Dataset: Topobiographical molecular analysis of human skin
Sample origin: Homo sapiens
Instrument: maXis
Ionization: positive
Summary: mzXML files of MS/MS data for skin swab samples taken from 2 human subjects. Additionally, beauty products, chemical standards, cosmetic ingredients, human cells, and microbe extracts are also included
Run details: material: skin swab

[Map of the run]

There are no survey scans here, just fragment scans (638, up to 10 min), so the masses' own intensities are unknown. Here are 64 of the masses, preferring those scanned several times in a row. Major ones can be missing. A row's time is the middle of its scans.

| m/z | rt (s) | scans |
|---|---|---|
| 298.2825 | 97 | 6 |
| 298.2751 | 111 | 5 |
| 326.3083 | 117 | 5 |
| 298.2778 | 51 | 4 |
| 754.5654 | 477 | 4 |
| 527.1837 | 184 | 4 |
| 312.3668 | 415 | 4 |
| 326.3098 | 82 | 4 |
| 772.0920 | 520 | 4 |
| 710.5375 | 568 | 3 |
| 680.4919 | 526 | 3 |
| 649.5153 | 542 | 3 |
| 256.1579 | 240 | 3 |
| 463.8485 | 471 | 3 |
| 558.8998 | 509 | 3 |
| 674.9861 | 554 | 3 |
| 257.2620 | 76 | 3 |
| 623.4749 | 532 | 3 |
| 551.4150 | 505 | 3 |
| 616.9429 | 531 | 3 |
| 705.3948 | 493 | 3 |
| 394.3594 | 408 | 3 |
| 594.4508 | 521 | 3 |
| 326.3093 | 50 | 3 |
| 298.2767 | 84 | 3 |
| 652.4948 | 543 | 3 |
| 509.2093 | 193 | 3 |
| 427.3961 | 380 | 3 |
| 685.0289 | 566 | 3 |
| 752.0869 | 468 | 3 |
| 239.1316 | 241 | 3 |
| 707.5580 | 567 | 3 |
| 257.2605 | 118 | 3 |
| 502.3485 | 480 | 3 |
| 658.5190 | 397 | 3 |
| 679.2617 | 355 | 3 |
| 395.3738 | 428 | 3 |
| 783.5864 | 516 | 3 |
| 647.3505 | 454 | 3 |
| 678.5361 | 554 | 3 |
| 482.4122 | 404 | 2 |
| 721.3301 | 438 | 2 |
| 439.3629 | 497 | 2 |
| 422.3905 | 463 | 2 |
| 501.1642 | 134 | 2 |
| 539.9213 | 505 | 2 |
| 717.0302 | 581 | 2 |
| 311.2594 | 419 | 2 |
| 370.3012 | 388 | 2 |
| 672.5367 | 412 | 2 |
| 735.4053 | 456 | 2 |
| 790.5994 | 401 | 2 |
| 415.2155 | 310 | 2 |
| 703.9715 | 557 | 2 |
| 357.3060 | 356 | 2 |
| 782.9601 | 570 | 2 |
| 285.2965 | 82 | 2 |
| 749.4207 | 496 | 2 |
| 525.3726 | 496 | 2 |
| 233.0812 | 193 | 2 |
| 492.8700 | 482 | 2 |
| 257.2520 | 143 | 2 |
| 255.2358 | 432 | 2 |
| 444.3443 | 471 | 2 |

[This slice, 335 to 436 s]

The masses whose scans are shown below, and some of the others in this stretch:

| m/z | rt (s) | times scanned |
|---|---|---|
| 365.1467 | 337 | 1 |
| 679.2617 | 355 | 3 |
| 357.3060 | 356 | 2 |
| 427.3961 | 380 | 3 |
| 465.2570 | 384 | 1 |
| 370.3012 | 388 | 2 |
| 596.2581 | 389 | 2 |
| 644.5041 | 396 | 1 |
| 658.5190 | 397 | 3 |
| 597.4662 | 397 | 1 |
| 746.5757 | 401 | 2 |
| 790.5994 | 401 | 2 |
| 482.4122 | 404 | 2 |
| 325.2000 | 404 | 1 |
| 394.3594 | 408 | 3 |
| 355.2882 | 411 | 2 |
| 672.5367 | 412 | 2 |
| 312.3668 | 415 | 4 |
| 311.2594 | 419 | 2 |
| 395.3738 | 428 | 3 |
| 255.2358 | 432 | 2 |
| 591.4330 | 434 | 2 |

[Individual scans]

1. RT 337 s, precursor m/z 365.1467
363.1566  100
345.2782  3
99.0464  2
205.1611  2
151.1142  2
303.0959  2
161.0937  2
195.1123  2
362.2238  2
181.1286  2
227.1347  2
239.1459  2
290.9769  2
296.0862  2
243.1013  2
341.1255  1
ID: Ion formula probably C19H22N2NaO4+. Another ion of the same compound would help confirm this. Some main peaks are unassigned, so the spectrum may be mixed.

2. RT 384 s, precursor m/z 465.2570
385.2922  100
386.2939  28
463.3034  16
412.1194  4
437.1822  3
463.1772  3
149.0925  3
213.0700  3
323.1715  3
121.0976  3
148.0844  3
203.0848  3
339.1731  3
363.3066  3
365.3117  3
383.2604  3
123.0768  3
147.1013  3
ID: Tentatively CCCCCCCCCCCCOCCOCCOCCOCCOP(=O)(O)O or a related isomer (C20H43O8P, [M+Na]+). Another ion of the same compound would help confirm this. Estimated probability 0.56.
Fragment ions: 385.2922: C20H42NaO5+ (loss of HPO3)

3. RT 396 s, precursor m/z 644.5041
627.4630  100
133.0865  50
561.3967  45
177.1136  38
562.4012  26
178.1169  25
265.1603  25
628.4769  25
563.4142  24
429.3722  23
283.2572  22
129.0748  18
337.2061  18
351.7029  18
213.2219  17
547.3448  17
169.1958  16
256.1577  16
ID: Ion formula probably C34H71NNaO8+. Another ion of the same compound would help confirm this.

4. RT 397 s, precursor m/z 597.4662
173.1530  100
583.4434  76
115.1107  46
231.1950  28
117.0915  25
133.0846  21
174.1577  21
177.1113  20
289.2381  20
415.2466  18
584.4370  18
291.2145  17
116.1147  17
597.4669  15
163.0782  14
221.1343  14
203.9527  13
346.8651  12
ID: Ion formula probably C30H65N2O9+. Another ion of the same compound would help confirm this. Estimated probability 0.79.
Fragment ions: 597.4669: precursor; 583.4434: C29H63N2O9+ (loss of CH2); 291.2145: C15H31O5+; 231.1950: C13H27O3+; 177.1113: C8H17O4+; 173.1530: C10H21O2+; 133.0846: C6H13O3+; 117.0915: C6H13O2+; 115.1107: C7H15O+

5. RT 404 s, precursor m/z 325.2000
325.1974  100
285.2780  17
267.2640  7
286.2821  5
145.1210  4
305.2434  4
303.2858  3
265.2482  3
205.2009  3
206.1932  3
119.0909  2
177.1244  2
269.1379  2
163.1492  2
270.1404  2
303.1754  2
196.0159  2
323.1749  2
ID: Ion formula probably C16H30NaO5+. Another ion of the same compound would help confirm this.

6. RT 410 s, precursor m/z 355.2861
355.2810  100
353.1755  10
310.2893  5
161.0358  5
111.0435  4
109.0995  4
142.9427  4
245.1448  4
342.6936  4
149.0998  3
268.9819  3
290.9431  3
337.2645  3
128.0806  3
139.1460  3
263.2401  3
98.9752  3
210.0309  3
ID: Ion formula probably C21H39O4+. This scan alone may not settle the call.

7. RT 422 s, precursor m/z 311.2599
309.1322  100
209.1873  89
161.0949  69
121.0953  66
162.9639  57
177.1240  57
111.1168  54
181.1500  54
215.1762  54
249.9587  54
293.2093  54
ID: Ion formula probably C19H35O3+. This scan alone may not settle the call.

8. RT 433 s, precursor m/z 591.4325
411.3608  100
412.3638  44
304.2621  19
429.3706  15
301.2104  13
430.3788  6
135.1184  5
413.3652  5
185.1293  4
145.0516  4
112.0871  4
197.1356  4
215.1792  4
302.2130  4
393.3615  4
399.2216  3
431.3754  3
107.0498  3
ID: Ion C35H59O7+, likely [M+H]+ of C35H58O7; structure open. Estimated probability 0.86.
Chance of each structure for C35H58O7 [M+H]+: 47% CCC(CCC(C)C1CCC2C3C(=O)C=C4CC(OC5OC(CO)C(O)C(O)C5O)CCC4(C)C3CCC12C)C(C)C; 53% not listed
Fragment ions: 429.3706: C29H49O2+; 411.3608: C29H47O+; 185.1293: C14H17+

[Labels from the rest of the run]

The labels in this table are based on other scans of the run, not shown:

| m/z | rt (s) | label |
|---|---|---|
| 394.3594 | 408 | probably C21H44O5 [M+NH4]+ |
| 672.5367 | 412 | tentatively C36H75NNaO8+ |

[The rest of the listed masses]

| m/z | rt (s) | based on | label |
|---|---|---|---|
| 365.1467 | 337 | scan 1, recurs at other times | tentatively C19H22N2NaO4+ (the spectrum may be mixed) (perhaps background, or a peak's tail) |
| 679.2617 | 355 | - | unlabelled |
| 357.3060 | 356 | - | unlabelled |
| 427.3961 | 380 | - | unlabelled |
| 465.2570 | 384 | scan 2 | tentatively CCCCCCCCCCCCOCCOCCOCCOCCOP(=O)(O)O or an isomer, C20H43O8P [M+Na]+, usually a lab contaminant |
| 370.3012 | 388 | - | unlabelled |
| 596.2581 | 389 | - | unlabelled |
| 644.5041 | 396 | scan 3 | tentatively C34H71NNaO8+ |
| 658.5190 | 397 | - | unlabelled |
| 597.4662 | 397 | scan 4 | tentatively C30H65N2O9+ |
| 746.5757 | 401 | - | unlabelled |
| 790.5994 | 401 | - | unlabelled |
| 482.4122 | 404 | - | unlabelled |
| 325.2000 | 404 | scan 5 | tentatively C16H30NaO5+ |
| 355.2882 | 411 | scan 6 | tentatively C21H39O4+ |
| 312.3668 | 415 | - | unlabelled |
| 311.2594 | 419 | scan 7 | tentatively C19H35O3+ |
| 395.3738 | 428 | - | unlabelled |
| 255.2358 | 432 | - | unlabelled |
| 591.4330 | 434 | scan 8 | probably C35H58O7 [M+H]+ |